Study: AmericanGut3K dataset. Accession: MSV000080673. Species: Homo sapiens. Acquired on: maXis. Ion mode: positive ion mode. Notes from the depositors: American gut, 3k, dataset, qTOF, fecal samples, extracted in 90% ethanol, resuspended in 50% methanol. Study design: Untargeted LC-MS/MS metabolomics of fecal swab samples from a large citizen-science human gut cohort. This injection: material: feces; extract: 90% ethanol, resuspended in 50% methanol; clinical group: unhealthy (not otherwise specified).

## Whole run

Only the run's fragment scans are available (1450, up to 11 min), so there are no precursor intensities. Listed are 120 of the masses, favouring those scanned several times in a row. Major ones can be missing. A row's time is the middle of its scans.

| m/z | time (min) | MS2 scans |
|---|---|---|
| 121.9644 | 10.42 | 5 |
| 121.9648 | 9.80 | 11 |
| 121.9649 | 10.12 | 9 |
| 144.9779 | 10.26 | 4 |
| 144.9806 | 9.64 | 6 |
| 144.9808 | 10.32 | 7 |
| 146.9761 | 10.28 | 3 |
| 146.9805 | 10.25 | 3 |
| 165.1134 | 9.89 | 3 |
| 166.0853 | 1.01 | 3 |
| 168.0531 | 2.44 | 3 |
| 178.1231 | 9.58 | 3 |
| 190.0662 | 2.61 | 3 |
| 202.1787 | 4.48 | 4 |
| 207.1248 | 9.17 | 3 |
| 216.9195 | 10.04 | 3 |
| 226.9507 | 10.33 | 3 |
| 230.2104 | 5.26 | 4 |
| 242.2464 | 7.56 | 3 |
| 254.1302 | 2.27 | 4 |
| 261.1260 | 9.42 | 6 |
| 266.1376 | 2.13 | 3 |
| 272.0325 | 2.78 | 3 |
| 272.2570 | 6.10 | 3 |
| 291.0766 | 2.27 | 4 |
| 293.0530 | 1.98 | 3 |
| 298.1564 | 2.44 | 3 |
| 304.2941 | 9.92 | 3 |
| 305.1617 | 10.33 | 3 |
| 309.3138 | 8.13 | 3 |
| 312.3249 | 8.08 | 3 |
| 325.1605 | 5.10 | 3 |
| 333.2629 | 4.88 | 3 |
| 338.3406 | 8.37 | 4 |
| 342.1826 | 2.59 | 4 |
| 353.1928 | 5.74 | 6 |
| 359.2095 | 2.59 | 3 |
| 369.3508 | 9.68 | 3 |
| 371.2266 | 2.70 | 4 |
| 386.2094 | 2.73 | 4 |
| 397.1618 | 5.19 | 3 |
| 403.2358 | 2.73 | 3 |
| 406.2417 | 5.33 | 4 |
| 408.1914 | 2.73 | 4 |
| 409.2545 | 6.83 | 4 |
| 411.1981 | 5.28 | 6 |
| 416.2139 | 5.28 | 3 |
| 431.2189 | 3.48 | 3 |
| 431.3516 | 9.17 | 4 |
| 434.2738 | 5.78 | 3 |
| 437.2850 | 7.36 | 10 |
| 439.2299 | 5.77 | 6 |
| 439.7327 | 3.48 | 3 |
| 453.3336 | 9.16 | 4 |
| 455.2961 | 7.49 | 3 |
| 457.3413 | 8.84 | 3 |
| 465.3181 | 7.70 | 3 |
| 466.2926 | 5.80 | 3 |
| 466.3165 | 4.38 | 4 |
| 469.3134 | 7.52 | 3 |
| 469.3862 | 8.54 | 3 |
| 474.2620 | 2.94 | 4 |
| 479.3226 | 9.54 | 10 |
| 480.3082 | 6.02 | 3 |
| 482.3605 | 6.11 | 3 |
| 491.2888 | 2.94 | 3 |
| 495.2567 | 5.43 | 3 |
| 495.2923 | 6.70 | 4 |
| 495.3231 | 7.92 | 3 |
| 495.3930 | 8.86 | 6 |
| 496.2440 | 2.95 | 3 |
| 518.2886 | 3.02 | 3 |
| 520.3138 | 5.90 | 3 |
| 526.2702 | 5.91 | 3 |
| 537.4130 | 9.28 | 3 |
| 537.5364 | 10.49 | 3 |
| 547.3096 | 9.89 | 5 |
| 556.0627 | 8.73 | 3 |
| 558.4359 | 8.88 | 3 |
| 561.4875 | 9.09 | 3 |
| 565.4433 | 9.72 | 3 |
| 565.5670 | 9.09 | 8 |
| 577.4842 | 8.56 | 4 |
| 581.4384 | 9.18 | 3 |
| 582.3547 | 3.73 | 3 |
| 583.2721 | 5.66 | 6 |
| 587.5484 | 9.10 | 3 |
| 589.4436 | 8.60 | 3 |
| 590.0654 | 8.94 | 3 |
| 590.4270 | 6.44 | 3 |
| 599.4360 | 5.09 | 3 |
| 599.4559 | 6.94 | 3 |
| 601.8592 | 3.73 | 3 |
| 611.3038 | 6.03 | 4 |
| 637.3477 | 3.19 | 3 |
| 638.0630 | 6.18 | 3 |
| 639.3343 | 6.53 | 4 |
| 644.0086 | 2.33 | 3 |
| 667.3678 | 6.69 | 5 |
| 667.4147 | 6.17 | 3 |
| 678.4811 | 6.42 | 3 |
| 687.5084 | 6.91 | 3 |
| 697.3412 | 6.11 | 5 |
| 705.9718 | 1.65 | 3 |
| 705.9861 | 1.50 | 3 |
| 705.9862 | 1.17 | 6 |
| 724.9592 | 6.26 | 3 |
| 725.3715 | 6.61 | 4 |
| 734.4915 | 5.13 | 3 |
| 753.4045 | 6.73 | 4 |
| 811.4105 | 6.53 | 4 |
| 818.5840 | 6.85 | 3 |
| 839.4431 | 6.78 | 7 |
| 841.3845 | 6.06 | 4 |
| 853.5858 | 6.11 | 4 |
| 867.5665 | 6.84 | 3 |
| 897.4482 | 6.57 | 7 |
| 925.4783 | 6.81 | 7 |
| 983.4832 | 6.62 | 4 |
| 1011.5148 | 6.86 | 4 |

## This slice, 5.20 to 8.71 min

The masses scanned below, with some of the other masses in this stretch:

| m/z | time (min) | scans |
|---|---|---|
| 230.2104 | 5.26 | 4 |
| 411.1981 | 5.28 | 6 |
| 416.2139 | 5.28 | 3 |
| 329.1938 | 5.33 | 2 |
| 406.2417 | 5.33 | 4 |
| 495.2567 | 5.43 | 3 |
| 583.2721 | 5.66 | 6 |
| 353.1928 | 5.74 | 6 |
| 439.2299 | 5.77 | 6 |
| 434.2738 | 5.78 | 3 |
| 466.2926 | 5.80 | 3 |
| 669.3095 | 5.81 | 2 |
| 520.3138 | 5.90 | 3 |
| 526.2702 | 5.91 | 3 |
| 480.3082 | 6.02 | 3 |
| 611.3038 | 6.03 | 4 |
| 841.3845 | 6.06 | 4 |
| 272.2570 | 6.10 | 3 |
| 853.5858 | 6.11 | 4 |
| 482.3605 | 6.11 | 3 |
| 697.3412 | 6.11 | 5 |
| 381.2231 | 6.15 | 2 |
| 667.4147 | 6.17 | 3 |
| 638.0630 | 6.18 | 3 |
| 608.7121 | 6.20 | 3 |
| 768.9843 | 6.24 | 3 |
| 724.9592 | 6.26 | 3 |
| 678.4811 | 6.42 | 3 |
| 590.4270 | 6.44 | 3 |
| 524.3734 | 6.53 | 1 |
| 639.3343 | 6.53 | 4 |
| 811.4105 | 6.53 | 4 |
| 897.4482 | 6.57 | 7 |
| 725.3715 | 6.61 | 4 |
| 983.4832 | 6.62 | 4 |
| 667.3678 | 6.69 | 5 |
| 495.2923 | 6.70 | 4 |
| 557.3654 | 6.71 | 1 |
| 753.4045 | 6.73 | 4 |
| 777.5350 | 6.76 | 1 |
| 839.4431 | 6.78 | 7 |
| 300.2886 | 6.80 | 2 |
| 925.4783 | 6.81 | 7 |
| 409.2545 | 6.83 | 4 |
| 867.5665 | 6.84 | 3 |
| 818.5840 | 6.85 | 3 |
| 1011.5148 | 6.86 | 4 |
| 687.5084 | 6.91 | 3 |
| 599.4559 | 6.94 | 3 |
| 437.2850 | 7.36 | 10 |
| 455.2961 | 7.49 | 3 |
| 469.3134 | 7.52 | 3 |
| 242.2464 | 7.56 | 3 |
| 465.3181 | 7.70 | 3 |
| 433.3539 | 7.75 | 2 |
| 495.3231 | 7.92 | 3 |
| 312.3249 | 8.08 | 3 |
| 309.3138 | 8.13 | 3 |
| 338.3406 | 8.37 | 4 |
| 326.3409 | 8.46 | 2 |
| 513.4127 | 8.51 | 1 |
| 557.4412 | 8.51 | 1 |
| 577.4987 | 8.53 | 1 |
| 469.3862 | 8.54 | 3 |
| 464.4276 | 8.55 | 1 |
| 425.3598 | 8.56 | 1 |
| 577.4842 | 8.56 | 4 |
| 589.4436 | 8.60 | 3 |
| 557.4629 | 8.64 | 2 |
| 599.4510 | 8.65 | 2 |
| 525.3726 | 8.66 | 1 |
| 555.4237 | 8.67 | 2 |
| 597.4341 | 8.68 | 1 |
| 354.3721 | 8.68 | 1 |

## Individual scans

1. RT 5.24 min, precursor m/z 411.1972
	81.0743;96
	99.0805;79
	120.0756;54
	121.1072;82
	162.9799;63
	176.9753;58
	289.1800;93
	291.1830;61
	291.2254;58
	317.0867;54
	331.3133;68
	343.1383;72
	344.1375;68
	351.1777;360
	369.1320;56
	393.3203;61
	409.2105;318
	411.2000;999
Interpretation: Ion formula C19H32NaO8+; adduct and structure open. This scan alone may not settle the call.

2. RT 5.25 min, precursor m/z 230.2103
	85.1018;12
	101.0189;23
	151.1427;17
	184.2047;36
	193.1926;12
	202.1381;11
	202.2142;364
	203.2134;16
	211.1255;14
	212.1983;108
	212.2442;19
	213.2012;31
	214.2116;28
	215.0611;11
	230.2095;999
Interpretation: Ion formula C13H28NO2+; adduct and structure open. This scan alone may not settle the call.

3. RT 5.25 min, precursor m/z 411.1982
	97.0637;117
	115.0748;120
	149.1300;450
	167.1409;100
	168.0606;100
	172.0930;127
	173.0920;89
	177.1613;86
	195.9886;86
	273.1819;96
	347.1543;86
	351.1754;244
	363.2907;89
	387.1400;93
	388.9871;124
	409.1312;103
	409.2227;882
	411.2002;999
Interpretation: Ion formula C19H32NaO8+; adduct and structure open. This scan alone may not settle the call.

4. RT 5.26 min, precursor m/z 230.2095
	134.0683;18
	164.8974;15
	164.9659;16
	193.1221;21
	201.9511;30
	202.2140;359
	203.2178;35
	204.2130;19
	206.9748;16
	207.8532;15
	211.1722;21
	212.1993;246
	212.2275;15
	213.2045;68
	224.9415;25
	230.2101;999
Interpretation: Losses from the precursor: H2O to 212.1993, CO to 202.2140. No formula scored well. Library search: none.

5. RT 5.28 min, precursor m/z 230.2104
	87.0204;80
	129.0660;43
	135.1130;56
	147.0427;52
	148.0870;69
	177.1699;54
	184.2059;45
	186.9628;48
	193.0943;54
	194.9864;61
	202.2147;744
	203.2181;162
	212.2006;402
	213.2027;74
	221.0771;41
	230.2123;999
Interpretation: Ion formula C13H28NO2+; adduct and structure open. This scan alone may not settle the call.

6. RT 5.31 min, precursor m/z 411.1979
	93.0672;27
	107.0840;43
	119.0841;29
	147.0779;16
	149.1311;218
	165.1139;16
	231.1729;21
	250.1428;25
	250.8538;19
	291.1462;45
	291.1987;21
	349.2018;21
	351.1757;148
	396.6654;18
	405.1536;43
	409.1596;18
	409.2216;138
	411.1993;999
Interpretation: Ion formula C19H32NaO8+; adduct and structure open. This scan alone may not settle the call.

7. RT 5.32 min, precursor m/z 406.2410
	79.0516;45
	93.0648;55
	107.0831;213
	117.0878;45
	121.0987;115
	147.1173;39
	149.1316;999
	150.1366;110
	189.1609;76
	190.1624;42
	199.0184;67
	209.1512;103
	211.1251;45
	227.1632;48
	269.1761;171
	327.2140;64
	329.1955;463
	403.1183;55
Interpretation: Tentative composition C19H36NO8+. This scan alone may not settle the call.
Peaks:
  149.1316 = C11H17+
  227.1632 = C13H23O3+
  269.1761 = C18H23NO+•
  327.2140 = C18H31O5+ loss of CH5NO3
  329.1955 = C17H29O6+ loss of C2H7NO2

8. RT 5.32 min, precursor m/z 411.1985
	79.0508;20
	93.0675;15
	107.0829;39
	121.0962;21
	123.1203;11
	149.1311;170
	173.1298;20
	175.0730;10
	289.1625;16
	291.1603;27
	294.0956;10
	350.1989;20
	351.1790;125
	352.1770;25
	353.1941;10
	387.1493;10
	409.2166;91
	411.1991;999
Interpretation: Likely formula C19H32O8 ([M+Na]+, ion C19H32NaO8+).

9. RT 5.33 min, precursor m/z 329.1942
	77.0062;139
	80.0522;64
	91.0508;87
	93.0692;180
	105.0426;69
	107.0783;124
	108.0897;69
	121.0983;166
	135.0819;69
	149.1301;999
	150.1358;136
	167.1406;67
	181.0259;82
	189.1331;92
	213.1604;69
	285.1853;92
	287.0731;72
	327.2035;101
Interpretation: Ion formula C17H29O6+; adduct and structure open. This scan alone may not settle the call. Some main peaks are unassigned, so the spectrum may be mixed.

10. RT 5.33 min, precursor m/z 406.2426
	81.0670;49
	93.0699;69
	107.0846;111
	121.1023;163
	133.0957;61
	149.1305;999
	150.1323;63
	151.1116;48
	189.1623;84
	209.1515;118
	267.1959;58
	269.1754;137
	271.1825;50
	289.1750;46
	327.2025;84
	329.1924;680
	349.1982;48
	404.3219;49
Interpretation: Comes out with scan 8, and together they fit one molecule, C19H32O8, as [M+Na]+ there and [M+NH4]+ here. The ion is then C19H36NO8+.

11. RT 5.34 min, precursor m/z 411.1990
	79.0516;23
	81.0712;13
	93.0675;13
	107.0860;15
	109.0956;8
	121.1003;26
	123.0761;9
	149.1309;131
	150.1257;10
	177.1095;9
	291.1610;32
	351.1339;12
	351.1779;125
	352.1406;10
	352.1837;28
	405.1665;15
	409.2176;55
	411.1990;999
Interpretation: Ion formula C19H32NaO8+; adduct and structure open. This scan alone may not settle the call.

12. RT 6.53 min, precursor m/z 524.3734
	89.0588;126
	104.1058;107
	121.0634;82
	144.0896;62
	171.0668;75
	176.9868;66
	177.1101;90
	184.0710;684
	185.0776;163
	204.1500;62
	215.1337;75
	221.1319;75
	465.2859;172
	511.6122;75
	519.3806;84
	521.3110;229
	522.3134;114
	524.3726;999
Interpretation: Ion formula C26H55NO7P+; adduct and structure open. This scan alone may not settle the call.

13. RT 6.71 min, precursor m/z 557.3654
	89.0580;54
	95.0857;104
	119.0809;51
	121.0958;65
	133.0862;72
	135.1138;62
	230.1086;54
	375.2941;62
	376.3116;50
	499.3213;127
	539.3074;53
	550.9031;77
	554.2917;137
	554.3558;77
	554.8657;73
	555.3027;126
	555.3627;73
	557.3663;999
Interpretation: Fragments with one fitting formula: 133.0862 C6H13O3+, 119.0809 C4H11N2O2+, 95.0857 C7H11+. Possible markers: 133.0862 (polyethylene glycol unit). No formula scored well. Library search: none.

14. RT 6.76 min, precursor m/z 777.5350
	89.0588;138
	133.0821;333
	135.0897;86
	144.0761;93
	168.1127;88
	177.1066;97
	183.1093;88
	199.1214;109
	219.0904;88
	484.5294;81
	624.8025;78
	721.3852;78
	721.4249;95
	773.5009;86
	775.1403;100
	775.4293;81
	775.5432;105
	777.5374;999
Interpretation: Fragments with one fitting formula: 144.0761 C5H10N3O2+, 89.0588 C4H9O2+. Possible markers: 89.0588 (polyethylene glycol unit). No formula scored well. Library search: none.

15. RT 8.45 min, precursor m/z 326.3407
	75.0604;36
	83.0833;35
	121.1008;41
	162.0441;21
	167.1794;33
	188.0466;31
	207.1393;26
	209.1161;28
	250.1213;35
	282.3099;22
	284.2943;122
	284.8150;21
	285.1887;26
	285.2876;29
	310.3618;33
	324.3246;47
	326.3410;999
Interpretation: Tentative composition C21H44NO+.

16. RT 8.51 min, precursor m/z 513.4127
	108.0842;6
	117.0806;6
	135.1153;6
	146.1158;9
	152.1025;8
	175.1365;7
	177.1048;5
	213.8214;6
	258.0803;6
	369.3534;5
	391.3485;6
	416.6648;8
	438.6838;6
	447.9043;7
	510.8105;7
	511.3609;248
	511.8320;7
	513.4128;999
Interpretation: Ion formula C28H58NaO6+; adduct and structure open. Another ion of the same compound would help confirm this.

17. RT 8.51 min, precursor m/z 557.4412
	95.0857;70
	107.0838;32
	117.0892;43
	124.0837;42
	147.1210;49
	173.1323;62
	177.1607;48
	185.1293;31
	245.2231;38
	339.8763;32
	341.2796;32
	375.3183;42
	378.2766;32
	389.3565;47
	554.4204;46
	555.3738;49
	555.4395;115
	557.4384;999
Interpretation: Tentative composition C30H62NaO7+. Another ion of the same compound would help confirm this.

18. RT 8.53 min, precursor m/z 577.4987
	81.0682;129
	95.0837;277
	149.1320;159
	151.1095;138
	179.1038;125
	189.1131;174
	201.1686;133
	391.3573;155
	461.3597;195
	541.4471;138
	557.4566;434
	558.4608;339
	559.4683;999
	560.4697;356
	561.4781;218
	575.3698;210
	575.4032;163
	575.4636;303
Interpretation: Fragments with one fitting formula: 149.1320 C11H17+. No formula scored well. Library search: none.

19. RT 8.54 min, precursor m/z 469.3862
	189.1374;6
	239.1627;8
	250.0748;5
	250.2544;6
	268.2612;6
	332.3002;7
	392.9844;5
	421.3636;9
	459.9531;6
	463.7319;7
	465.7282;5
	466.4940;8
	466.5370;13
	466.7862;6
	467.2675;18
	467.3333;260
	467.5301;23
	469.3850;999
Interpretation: Tentative composition C26H54NaO5+. Another ion of the same compound would help confirm this.

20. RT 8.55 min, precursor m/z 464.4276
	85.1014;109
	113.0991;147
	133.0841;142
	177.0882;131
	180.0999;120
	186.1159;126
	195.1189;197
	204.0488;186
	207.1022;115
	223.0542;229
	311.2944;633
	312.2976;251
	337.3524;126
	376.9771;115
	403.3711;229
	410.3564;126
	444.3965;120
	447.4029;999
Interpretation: Tentative composition C26H58NO5+. This scan alone may not settle the call. Some main peaks are unassigned, so the spectrum may be mixed.

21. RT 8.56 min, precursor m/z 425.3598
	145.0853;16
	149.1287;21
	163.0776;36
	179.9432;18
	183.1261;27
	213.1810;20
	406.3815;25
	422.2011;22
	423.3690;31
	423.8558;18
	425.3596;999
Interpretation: Tentative composition C26H49O4+. This scan alone may not settle the call.

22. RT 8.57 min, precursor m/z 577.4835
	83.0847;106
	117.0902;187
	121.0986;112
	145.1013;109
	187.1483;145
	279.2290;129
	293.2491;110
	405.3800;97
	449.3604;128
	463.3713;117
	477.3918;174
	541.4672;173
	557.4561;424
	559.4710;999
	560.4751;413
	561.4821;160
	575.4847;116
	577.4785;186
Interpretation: Ion formula C36H65O5+; adduct and structure open. This scan alone may not settle the call.
Peaks:
  83.0847 = C6H11+
  117.0902 = C6H13O2+
  145.1013 = C11H13+
  187.1483 = C14H19+
  449.3604 = C28H49O4+
  477.3918 = C30H53O4+
  559.4710 = C36H63O4+ loss of H2O
  577.4785 = C36H65O5+ (precursor)

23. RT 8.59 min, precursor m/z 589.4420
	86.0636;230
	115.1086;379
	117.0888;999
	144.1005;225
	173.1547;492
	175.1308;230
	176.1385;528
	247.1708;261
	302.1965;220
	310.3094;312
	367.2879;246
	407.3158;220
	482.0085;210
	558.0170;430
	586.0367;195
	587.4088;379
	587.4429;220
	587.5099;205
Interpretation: Tentative composition C36H61O6+. This scan alone may not settle the call. Some main peaks are unassigned, so the spectrum may be mixed.

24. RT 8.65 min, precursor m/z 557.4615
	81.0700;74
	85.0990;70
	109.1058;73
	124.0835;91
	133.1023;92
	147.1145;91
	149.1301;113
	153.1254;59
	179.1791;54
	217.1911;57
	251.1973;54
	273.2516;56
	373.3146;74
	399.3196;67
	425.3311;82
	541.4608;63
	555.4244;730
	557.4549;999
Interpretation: Fragments with one fitting formula: 81.0700 C6H9+. No formula scored well. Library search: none.

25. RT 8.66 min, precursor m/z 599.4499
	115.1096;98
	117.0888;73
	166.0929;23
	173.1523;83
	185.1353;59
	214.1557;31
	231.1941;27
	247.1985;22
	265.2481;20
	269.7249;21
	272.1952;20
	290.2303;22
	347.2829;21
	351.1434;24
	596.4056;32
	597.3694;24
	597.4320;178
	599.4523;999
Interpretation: Tentative composition C32H64NaO8+. This scan alone may not settle the call.

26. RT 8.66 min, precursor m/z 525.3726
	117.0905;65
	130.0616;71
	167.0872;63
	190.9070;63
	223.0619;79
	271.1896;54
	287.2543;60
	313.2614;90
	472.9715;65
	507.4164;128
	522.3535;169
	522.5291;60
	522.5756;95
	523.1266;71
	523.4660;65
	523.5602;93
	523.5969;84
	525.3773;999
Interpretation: Tentative composition C28H54NaO7+. Another ion of the same compound would help confirm this.

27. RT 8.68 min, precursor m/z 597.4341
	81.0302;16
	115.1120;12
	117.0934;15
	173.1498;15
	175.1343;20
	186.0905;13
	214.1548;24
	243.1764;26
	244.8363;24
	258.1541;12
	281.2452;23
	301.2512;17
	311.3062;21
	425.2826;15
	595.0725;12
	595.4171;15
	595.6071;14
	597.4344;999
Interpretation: Tentative composition C32H62NaO8+. Another ion of the same compound would help confirm this.

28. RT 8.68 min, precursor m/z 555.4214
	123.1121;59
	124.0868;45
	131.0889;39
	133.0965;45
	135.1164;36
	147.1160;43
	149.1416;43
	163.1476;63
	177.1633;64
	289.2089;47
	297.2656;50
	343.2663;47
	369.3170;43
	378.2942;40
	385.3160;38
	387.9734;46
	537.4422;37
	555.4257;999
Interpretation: Ion formula C30H60NaO7+; adduct and structure open. This scan alone may not settle the call.

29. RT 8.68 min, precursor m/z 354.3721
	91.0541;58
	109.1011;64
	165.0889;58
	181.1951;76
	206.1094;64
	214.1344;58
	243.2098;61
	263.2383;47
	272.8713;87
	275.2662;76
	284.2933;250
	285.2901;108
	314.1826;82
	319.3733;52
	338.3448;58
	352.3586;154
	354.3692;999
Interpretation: Fragments with one fitting formula: 109.1011 C8H13+, 91.0541 C7H7+. Possible markers: 91.0541 (benzyl or tropylium). No formula scored well. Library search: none.

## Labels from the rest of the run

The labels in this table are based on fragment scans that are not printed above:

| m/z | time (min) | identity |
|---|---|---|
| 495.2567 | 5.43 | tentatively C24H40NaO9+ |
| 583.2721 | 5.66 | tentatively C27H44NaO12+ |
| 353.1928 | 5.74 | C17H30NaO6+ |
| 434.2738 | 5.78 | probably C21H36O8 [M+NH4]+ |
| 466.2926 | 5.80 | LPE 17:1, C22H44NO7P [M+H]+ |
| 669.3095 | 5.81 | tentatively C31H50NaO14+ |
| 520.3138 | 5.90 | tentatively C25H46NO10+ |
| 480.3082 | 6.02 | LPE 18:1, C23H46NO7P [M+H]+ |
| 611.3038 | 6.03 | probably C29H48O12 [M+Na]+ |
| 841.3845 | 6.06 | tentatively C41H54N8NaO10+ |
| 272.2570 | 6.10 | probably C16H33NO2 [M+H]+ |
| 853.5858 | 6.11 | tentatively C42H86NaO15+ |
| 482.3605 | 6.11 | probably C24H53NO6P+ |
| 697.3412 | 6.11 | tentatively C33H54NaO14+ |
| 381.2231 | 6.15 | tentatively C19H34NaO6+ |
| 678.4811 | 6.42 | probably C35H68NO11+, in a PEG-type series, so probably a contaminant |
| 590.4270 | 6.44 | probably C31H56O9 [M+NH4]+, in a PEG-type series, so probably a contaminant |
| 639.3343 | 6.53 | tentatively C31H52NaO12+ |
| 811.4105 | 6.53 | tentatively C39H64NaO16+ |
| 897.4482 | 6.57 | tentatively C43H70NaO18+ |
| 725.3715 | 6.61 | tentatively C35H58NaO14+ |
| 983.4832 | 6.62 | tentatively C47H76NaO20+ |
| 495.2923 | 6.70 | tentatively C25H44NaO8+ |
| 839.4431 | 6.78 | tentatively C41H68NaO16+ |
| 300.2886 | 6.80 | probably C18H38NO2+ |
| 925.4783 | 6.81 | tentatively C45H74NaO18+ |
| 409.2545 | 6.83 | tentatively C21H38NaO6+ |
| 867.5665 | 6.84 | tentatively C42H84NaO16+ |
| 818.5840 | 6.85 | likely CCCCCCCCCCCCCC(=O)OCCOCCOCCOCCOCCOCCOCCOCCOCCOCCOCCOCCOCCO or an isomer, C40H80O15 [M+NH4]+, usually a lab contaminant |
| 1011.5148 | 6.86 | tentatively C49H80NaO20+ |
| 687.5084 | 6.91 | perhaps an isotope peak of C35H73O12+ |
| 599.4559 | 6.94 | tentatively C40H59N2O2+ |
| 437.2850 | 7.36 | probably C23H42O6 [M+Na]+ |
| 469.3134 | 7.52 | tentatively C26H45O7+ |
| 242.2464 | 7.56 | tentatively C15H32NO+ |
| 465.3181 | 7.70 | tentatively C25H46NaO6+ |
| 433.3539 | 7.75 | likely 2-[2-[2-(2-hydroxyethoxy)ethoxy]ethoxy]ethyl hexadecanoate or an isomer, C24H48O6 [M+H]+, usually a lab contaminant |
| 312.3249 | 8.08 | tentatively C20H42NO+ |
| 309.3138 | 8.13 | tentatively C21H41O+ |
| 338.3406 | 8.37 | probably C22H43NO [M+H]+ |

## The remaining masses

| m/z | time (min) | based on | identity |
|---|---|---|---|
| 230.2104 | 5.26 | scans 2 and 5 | probably C13H28NO2+ |
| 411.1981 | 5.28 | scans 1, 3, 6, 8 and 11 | probably C19H32O8 [M+Na]+ |
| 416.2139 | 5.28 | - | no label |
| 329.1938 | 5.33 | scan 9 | probably C17H29O6+ (the spectrum may be mixed) |
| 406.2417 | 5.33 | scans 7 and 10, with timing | probably [M+NH4]+ of the molecule that gives 411.1981 (C19H32O8) |
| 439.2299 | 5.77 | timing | probably [M+Na]+ of the molecule that gives 434.2738 (C21H36O8) |
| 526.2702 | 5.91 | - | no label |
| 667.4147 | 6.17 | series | probably an ethoxylated polymer, one of a series 44.026 Da apart in neutral mass |
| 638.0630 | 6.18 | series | probably an ethoxylated polymer, one of a series 44.026 Da apart in neutral mass |
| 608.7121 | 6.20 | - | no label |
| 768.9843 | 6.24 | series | probably an ethoxylated polymer, one of a series 44.026 Da apart in neutral mass |
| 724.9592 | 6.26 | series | probably an ethoxylated polymer, one of a series 44.026 Da apart in neutral mass |
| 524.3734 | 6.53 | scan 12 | probably C26H55NO7P+ |
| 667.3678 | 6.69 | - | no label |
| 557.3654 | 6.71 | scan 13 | no label |
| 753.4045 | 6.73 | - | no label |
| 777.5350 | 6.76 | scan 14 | no label |
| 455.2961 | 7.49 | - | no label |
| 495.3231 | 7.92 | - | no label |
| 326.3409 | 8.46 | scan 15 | tentatively C21H44NO+ |
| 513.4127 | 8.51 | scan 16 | probably C28H58NaO6+ |
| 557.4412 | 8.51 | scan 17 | tentatively C30H62NaO7+ |
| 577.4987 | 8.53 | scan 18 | no label |
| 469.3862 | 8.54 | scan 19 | tentatively C26H54NaO5+ |
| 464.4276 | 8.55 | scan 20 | tentatively C26H58NO5+ (the spectrum may be mixed) |
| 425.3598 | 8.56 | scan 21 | tentatively C26H49O4+ |
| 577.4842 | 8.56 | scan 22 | probably C36H65O5+ |
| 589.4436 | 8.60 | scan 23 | tentatively C36H61O6+ (the spectrum may be mixed) |
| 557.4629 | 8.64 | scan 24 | no label |
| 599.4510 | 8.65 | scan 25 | tentatively C32H64NaO8+ |
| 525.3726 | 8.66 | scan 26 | tentatively C28H54NaO7+ |
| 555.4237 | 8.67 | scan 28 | probably C30H60NaO7+ |
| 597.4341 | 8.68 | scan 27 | tentatively C32H62NaO8+ |
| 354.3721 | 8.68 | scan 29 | no label |

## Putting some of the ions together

- At 5.28 min, 2 masses probably come from one molecule, C19H32O8: 411.1981 [M+Na]+ and 406.2417 [M+NH4]+.
- At 5.78 min, 2 masses probably come from one molecule, C21H36O8: 434.2738 [M+NH4]+ and 439.2299 [M+Na]+.